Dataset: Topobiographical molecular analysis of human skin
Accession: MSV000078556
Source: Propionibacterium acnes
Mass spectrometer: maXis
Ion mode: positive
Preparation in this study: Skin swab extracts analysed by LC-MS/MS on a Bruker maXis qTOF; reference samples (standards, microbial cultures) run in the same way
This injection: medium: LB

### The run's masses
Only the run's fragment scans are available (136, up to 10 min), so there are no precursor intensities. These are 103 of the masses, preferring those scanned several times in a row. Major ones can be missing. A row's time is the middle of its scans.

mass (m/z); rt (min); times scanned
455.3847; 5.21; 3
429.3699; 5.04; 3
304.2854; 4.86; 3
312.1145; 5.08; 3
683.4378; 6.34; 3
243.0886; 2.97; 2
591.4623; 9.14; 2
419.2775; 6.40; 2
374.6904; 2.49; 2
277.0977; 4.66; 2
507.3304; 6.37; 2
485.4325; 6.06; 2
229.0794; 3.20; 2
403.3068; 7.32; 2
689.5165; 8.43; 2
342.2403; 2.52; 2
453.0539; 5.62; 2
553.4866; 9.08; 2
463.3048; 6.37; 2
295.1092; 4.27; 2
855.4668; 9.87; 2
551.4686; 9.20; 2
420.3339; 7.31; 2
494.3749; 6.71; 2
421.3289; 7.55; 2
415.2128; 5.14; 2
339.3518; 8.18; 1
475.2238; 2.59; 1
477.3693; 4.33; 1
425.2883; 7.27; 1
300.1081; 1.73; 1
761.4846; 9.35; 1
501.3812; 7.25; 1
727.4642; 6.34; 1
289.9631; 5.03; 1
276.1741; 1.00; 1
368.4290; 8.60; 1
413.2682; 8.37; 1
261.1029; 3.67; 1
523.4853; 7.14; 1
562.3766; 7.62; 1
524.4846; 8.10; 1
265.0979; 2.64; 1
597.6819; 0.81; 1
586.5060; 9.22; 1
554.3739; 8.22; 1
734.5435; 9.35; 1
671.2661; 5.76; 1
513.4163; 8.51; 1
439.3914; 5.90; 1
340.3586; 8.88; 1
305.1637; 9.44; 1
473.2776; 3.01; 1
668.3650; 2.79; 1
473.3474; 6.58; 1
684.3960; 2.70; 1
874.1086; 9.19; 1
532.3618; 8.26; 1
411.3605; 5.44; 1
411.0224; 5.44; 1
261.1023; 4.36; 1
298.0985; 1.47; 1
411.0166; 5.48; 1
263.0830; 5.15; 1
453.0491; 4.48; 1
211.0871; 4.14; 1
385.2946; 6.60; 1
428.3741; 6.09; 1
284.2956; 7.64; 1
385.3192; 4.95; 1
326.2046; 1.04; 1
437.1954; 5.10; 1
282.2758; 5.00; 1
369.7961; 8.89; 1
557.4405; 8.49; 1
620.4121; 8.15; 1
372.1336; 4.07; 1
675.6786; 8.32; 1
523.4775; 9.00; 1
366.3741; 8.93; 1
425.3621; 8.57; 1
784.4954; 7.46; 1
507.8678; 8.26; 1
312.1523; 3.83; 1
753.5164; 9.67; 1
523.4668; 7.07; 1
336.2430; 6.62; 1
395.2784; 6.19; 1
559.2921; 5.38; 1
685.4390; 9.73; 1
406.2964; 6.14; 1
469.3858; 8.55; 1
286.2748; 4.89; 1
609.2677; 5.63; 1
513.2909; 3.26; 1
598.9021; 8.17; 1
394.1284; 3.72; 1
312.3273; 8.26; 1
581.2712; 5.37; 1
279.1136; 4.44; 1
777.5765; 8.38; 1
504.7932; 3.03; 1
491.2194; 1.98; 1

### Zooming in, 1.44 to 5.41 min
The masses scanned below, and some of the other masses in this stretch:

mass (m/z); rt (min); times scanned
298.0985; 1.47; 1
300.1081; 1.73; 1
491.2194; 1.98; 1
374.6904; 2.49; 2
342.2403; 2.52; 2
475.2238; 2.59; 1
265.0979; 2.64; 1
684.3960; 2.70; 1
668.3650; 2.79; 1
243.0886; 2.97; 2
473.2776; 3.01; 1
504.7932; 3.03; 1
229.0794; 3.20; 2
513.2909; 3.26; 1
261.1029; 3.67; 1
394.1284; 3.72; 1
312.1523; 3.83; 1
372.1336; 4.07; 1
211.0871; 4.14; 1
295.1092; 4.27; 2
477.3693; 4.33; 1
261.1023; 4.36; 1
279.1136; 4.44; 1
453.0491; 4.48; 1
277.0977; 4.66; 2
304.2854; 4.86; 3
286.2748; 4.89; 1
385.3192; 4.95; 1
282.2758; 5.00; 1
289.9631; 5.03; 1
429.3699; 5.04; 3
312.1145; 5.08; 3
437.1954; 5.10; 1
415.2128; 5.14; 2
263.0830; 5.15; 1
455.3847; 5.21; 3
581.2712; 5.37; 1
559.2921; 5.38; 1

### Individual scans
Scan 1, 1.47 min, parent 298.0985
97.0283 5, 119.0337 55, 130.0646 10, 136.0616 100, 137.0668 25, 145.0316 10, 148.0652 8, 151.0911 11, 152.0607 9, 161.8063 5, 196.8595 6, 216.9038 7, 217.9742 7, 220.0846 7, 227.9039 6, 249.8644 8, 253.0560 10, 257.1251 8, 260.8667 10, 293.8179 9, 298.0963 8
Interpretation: Tentatively 5'-methylthioadenosine, CSCC1OC(n2cnc3c(N)ncnc32)C(O)C1O (C11H15N5O3S, [M+H]+). (p = 0.67).
Possible structures for C11H15N5O3S [M+H]+ (probability):
5'-methylthioadenosine, CSCC1OC(n2cnc3c(N)ncnc32)C(O)C1O: 0.67
not listed: 0.33
Annotated peaks:
97.0283 = C5H5O2+
119.0337 = C5H3N4+
130.0646 = C9H8N+
136.0616 = C5H6N5+
145.0316 = C6H9O2S+
298.0963 = C11H16N5O3S+ precursor

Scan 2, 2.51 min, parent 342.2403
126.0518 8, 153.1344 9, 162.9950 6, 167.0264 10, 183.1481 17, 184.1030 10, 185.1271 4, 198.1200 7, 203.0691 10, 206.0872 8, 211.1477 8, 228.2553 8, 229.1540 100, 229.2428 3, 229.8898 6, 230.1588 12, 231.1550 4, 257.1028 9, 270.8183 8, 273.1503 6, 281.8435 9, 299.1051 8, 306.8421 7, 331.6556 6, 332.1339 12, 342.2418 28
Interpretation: Tentatively diprotin A, CCC(C)C(N)C(=O)N1CCCC1C(=O)NC(C(=O)O)C(C)CC or a related isomer (C17H31N3O4, [M+H]+). (p = 0.57).
Possible structures for C17H31N3O4 [M+H]+ (probability):
diprotin A, CCC(C)C(N)C(=O)N1CCCC1C(=O)NC(C(=O)O)C(C)CC: 0.34
CCC(C)C(N)C(=O)N1CCC(C(=O)NC(C(=O)O)C(C)C)CC1: 0.06
not listed: 0.60
Annotated peaks:
183.1481 = C10H19N2O+
185.1271 = C9H17N2O2+
211.1477 = C16H19+
229.1540 = C11H21N2O3+
231.1550 = C12H23O4+

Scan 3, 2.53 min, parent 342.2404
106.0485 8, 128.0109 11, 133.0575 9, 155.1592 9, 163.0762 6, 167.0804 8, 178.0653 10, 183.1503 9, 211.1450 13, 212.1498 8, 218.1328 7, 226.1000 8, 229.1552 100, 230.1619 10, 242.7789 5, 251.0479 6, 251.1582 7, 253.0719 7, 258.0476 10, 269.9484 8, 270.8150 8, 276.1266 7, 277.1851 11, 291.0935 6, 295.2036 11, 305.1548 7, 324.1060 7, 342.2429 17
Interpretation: Tentatively diprotin A, CCC(C)C(N)C(=O)N1CCCC1C(=O)NC(C(=O)O)C(C)CC or a related isomer (C17H31N3O4, [M+H]+). (p = 0.57).
Possible structures for C17H31N3O4 [M+H]+ (probability):
diprotin A, CCC(C)C(N)C(=O)N1CCCC1C(=O)NC(C(=O)O)C(C)CC: 0.31
not listed: 0.69
Annotated peaks:
106.0485 = C3H8NO3+
163.0762 = C10H11O2+
167.0804 = C8H11N2O2+
178.0653 = C13H8N+
183.1503 = C10H19N2O+
230.1619 = C14H20N3+

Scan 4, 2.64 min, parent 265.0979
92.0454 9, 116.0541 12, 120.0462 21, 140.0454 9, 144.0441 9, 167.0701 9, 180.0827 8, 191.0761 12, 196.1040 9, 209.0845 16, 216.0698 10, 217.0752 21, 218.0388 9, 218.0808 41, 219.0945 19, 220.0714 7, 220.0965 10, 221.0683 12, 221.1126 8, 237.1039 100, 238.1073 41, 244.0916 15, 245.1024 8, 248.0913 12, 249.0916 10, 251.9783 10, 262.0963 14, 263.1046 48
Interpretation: Best ion formula, uncertain: C16H13N2O2+.

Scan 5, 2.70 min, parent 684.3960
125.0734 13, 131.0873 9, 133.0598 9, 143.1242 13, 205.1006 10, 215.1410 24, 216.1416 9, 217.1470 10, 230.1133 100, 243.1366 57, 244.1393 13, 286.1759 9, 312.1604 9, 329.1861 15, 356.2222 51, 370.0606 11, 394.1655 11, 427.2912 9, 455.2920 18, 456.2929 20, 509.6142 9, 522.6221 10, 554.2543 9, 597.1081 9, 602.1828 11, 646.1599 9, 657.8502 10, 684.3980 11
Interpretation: C31H54N7O10+; most likely C31H53N7O10 as [M+H]+. No structure assigned. This scan alone may not settle the call. (p = 0.75).
Annotated peaks:
133.0598 = C4H9N2O3+
205.1006 = C16H13+
215.1410 = C15H19O+
554.2543 = C23H36N7O9+

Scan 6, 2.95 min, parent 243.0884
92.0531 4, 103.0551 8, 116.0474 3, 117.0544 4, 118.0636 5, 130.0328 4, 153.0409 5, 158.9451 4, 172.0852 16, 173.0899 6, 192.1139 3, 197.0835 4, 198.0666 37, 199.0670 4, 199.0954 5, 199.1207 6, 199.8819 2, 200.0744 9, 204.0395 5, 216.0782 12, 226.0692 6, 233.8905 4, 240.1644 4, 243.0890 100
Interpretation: Likely lumichrome, Cc1cc2nc3[nH]c(=O)[nH]c(=O)c3nc2cc1C (C12H10N4O2, [M+H]+). (p = 0.87).
Possible structures for C12H10N4O2 [M+H]+ (probability):
lumichrome, Cc1cc2nc3[nH]c(=O)[nH]c(=O)c3nc2cc1C: 0.87
not listed: 0.13
Annotated peaks:
103.0551 = C8H7+
116.0474 = C8H6N+
118.0636 = C8H8N+
153.0409 = C5H5N4O2+ (C7H6 lost)
172.0852 = C10H10N3+ (C2HNO2 lost)
198.0666 = C11H8N3O+ (CH3NO lost)
199.0954 = C11H11N4+ (CO2 lost)
243.0890 = C12H11N4O2+ precursor

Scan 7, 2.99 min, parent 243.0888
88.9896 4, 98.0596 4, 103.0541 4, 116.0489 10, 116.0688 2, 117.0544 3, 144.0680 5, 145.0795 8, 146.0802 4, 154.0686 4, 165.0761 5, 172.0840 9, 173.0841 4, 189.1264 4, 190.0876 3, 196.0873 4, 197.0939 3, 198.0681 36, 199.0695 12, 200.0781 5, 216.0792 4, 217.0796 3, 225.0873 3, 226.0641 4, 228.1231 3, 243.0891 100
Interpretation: Best ion formula, uncertain: C12H11N4O2+.

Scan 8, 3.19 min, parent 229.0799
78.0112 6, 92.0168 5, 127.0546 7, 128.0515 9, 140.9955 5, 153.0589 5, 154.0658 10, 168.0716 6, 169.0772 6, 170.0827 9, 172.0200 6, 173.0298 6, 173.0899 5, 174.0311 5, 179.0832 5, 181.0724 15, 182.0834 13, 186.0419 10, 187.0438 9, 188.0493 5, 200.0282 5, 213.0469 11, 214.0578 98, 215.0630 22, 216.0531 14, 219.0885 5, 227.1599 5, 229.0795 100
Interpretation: C13H13N2S+; most likely C13H12N2S as [M+H]+. No structure assigned.

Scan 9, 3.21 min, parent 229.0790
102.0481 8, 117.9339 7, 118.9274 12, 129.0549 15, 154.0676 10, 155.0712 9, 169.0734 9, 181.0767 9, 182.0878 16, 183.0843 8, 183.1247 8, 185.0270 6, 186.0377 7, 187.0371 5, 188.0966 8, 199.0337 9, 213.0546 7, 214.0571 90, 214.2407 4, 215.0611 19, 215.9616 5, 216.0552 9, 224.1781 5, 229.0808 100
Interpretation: C13H13N2S+; most likely C13H12N2S as [M+H]+. No structure assigned. This scan alone may not settle the call. (p = 0.91).
Possible structures for C13H12N2S [M+H]+ (probability):
1-methyl-4-methylthio-beta-carboline, CSc1cnc(C)c2[nH]c3ccccc3c12: 0.20
not listed: 0.80
Annotated peaks:
169.0734 = C11H9N2+ (C2H4S lost)
181.0767 = C12H9N2+ (CH4S lost)
186.0377 = C11H8NS+ (C2H5N lost)
199.0337 = C11H7N2S+ (C2H6 lost)
229.0808 = C13H13N2S+ precursor

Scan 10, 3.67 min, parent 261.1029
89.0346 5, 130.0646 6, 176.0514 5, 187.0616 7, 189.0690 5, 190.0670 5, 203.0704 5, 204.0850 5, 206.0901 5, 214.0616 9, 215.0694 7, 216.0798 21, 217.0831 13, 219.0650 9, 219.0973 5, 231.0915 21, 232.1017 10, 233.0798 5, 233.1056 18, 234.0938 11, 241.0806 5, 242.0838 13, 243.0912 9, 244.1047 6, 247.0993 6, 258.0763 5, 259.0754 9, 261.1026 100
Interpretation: Best ion formula, uncertain: C17H13N2O+. (p = 0.57).
Annotated peaks:
130.0646 = C9H8N+
189.0690 = C15H9+ (C2H4N2O lost)
216.0798 = C16H10N+ (CH3NO lost)
231.0915 = C16H11N2+ (CH2O lost)
233.1056 = C16H13N2+ (CO lost)
243.0912 = C17H11N2+ (H2O lost)
261.1026 = C17H13N2O+ precursor

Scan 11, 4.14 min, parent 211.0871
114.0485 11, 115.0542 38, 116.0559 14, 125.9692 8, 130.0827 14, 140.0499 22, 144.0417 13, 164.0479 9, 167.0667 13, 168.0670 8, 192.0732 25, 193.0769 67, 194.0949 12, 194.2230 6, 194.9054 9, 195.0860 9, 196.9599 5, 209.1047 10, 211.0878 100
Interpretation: Best ion formula, uncertain: C13H11N2O+. (p = 0.68).
Annotated peaks:
115.0542 = C9H7+ (C4H4N2O lost)
140.0499 = C10H6N+ (C3H5NO lost)
144.0417 = C9H6NO+ (C4H5N lost)
193.0769 = C13H9N2+ (H2O lost)
211.0878 = C13H11N2O+ precursor

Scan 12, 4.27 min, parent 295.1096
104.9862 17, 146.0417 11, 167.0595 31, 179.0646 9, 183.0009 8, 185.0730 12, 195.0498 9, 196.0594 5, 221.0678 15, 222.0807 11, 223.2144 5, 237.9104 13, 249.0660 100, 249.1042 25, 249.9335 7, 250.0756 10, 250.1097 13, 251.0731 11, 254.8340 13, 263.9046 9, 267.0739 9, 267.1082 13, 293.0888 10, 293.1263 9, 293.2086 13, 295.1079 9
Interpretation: Best ion formula, uncertain: C17H15N2O3+. (p = 0.59).
Annotated peaks:
167.0595 = C11H7N2+
221.0678 = C14H9N2O+ (C3H6O2 lost)
249.0660 = C15H9N2O2+ (C2H6O lost)
267.0739 = C15H11N2O3+ (C2H4 lost)
267.1082 = C16H15N2O2+ (CO lost)
295.1079 = C17H15N2O3+ precursor

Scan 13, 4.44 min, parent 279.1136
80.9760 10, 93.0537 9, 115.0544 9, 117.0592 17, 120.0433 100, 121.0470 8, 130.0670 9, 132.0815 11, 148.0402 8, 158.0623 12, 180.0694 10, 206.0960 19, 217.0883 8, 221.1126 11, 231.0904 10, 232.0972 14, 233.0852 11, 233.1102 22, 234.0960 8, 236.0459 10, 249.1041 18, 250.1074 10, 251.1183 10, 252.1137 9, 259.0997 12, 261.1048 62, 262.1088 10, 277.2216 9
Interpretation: Best ion formula, uncertain: C17H15N2O2+.

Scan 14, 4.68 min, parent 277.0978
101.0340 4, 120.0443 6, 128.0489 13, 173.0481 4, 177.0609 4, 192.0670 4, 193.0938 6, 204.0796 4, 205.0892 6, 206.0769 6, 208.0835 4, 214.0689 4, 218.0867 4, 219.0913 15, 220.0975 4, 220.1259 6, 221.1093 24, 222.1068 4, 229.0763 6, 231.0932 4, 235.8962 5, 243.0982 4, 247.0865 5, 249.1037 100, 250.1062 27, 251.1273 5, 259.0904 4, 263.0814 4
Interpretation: Best ion formula, uncertain: C17H13N2O2+. (p = 0.54).
Annotated peaks:
120.0443 = C7H6NO+
128.0489 = C9H6N+
204.0796 = C15H10N+ (C2H3NO2 lost)
219.0913 = C15H11N2+ (C2H2O2 lost)
229.0763 = C16H9N2+ (CH4O2 lost)
247.0865 = C16H11N2O+ (CH2O lost)
249.1037 = C16H13N2O+ (CO lost)
263.0814 = C16H11N2O2+ (CH2 lost)

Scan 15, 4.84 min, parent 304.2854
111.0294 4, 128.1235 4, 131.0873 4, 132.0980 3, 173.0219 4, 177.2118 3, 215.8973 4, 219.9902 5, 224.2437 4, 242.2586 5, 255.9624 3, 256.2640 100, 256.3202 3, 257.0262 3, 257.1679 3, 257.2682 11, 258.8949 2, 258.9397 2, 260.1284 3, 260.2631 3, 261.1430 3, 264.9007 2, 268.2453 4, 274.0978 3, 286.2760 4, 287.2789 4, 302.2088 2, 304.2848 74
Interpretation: Best ion formula, uncertain: C17H38NO3+. (p = 0.52).
Annotated peaks:
256.2640 = C16H34NO+ (CH4O2 lost)
304.2848 = C17H38NO3+ precursor

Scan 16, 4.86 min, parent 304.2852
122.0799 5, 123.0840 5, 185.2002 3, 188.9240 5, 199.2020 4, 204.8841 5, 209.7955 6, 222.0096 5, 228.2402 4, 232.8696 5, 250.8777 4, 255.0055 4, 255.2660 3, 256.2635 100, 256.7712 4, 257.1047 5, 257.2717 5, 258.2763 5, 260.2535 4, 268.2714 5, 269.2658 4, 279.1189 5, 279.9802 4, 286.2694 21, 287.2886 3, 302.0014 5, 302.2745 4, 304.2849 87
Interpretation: Best ion formula, uncertain: C17H38NO3+. (p = 0.75).
Annotated peaks:
122.0799 = C4H12NO3+
256.2635 = C16H34NO+ (CH4O2 lost)
258.2763 = C16H36NO+ (CH2O2 lost)
286.2694 = C17H36NO2+ (H2O lost)
304.2849 = C17H38NO3+ precursor

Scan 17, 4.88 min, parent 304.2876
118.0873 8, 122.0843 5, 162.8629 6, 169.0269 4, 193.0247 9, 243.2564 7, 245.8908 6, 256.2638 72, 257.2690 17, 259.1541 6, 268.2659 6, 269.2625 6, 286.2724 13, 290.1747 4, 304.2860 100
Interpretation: Tentatively N,N-bis(2-hydroxyethyl)tridecan-1-amine oxide, CCCCCCCCCCCCC[N+]([O-])(CCO)CCO or a related isomer (C17H37NO3, [M+H]+). (p = 0.65). Class: Organonitrogen compounds.
Annotated peaks:
118.0873 = C5H12NO2+
256.2638 = C16H34NO+ (CH4O2 lost)
286.2724 = C17H36NO2+ (H2O lost)
304.2860 = C17H38NO3+ precursor

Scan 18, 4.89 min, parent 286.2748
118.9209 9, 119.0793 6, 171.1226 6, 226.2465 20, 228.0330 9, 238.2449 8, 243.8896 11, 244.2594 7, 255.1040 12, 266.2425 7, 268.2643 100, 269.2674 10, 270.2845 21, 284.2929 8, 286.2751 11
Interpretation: Best ion formula, uncertain: C17H36NO2+. (p = 0.77).
Annotated peaks:
244.2594 = C15H34NO+ (C2H2O lost)
268.2643 = C17H34NO+ (H2O lost)
286.2751 = C17H36NO2+ precursor

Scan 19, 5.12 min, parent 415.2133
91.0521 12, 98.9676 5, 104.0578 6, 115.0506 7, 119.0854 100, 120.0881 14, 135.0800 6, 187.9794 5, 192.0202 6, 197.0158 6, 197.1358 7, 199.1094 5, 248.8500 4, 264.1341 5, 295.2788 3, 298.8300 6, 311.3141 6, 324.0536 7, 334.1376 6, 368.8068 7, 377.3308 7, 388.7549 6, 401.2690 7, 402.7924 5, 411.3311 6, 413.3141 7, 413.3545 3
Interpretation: Best ion formula, uncertain: C24H31O6+. (p = 0.76).
Annotated peaks:
91.0521 = C7H7+
119.0854 = C9H11+
135.0800 = C9H11O+
199.1094 = C14H15O+

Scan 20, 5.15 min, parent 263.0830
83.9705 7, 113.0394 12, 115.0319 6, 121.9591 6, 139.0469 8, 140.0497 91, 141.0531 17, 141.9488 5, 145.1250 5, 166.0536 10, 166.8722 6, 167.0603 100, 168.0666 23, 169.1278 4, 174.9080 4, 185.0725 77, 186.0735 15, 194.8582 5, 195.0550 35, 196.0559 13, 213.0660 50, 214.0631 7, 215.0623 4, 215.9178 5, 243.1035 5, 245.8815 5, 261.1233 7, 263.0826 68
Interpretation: Tentatively furan-2-yl(9H-pyrido[3,4-b]indol-1-yl)methanone, O=C(c1ccco1)c1nccc2c1[nH]c1ccccc12 (C16H10N2O2, [M+H]+). (p = 0.62).
Possible structures for C16H10N2O2 [M+H]+ (probability):
furan-2-yl(9H-pyrido[3,4-b]indol-1-yl)methanone, O=C(c1ccco1)c1nccc2c1[nH]c1ccccc12: 0.62
furan-2-yl(pyrrolo[1,2-a]quinoxalin-4-yl)methanone, O=C(c1ccco1)c1nc2ccccc2n2cccc12: 0.03
not listed: 0.35
Annotated peaks:
113.0394 = C9H5+
140.0497 = C10H6N+
167.0603 = C11H7N2+ (C5H4O2 lost)
195.0550 = C12H7N2O+ (C4H4O lost)
213.0660 = C12H9N2O2+ (C4H2 lost)
263.0826 = C16H11N2O2+ precursor

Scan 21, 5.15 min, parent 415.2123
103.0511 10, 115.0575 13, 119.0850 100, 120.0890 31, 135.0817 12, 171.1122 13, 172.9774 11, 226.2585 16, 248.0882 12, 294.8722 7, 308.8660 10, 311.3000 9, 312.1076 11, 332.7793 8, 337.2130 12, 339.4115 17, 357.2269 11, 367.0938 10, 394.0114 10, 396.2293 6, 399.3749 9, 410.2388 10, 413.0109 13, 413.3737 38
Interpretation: Best ion formula, uncertain: C24H31O6+. Some main peaks are unassigned, so the spectrum may be mixed.

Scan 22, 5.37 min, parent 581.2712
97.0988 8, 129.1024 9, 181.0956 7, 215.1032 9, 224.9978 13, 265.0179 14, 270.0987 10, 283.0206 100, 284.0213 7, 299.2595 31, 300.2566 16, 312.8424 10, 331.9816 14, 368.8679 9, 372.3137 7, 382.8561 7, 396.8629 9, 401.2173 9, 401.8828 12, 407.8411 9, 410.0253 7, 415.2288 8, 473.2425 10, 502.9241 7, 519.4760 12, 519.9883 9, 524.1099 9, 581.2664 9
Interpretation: Tentatively the lipid LPI 15:0 (C24H47O12P, [M+Na]+). (p = 0.54).
Annotated peaks:
97.0988 = C7H13+
299.2595 = C18H35O3+
581.2664 = C24H47NaO12P+ precursor

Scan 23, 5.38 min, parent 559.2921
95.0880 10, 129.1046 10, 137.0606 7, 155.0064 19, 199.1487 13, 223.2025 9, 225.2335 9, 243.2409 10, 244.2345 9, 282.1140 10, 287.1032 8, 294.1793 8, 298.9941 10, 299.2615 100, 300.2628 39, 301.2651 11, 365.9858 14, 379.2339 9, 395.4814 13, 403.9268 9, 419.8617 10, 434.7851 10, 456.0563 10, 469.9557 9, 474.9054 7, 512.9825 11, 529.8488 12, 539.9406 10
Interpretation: Elutes with scan 22, and together they fit one molecule, C24H47O12P, as [M+Na]+ there and [M+H]+ here. So this ion is probably C24H48O12P+.

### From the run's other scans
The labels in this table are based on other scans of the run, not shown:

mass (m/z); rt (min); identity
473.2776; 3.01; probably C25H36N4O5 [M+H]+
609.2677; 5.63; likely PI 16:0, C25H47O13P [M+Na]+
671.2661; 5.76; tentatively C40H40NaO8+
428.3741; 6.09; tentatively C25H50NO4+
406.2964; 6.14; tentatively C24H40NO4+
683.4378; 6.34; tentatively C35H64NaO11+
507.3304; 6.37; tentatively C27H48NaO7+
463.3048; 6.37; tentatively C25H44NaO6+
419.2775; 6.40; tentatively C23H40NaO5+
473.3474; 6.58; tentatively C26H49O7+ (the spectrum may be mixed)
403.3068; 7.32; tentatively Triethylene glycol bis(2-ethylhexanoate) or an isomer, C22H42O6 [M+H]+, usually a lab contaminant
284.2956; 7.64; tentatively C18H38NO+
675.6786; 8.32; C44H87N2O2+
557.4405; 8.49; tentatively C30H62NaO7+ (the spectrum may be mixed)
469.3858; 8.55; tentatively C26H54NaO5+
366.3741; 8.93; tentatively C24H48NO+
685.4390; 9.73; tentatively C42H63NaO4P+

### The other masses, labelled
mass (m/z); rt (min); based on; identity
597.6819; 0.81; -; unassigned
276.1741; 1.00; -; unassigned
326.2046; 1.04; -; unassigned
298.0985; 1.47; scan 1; tentatively 5'-methylthioadenosine, C11H15N5O3S [M+H]+
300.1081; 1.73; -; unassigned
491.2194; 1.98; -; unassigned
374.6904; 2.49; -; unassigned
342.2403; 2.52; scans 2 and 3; tentatively diprotin A or an isomer, C17H31N3O4 [M+H]+
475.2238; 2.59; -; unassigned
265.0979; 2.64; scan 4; tentatively C16H13N2O2+
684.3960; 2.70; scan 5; probably C31H53N7O10 [M+H]+
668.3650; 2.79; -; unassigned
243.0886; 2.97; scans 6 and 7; likely lumichrome, C12H10N4O2 [M+H]+
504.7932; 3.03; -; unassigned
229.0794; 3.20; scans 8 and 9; probably C13H12N2S [M+H]+
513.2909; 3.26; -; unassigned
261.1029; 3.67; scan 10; tentatively C17H13N2O+
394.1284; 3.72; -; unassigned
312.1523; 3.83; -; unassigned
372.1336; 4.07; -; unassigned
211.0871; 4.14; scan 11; tentatively C13H11N2O+
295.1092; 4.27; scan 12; tentatively C17H15N2O3+
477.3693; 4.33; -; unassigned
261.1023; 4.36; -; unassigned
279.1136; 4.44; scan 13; tentatively C17H15N2O2+
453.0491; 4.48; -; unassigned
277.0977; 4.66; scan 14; tentatively C17H13N2O2+
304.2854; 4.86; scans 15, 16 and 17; tentatively N,N-bis(2-hydroxyethyl)tridecan-1-amine oxide or an isomer, C17H37NO3 [M+H]+, usually a lab contaminant
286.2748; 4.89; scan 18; tentatively C17H36NO2+
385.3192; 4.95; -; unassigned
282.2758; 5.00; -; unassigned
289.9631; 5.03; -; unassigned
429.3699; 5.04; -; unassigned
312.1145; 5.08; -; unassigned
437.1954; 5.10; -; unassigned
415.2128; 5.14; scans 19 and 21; tentatively C24H31O6+
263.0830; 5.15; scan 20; tentatively furan-2-yl(9H-pyrido[3,4-b]indol-1-yl)methanone, C16H10N2O2 [M+H]+
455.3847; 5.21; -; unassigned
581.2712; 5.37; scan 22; tentatively LPI 15:0, C24H47O12P [M+Na]+
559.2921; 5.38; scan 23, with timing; probably [M+H]+ of the molecule that gives 581.2712 (tentatively LPI 15:0)
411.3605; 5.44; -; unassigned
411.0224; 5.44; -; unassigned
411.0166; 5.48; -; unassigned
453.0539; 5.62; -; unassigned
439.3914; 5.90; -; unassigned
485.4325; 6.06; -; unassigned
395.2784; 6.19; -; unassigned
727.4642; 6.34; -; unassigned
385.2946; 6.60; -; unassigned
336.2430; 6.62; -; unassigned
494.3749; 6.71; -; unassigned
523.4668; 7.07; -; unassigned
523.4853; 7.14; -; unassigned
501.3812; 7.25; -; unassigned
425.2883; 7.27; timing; probably [M+Na]+ of the molecule that gives 403.3068 (tentatively Triethylene glycol bis(2-ethylhexanoate) or an isomer), usually a lab contaminant
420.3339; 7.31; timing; probably [M+NH4]+ of the molecule that gives 403.3068 (tentatively Triethylene glycol bis(2-ethylhexanoate) or an isomer), usually a lab contaminant
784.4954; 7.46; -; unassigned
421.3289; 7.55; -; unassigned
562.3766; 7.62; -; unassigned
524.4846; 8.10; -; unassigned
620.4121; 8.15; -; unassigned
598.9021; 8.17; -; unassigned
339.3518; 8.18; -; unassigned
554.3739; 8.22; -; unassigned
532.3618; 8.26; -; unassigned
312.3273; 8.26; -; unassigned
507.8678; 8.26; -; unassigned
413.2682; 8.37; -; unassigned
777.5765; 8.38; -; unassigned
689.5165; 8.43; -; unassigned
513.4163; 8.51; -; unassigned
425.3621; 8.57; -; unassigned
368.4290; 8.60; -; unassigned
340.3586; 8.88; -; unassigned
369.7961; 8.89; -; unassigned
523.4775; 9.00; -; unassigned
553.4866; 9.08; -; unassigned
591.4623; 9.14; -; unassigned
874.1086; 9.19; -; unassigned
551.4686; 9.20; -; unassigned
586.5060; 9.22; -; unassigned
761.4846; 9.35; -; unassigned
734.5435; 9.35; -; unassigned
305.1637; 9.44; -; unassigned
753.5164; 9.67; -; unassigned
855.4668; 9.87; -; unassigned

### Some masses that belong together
- At 5.37 min, 2 masses probably come from one molecule, tentatively LPI 15:0 (C24H47O12P): 581.2712 [M+Na]+ and 559.2921 [M+H]+.
- At 7.32 min, 3 masses probably come from one molecule, tentatively Triethylene glycol bis(2-ethylhexanoate) or an isomer (C22H42O6), usually a lab contaminant: 403.3068 [M+H]+, 425.2883 [M+Na]+ and 420.3339 [M+NH4]+.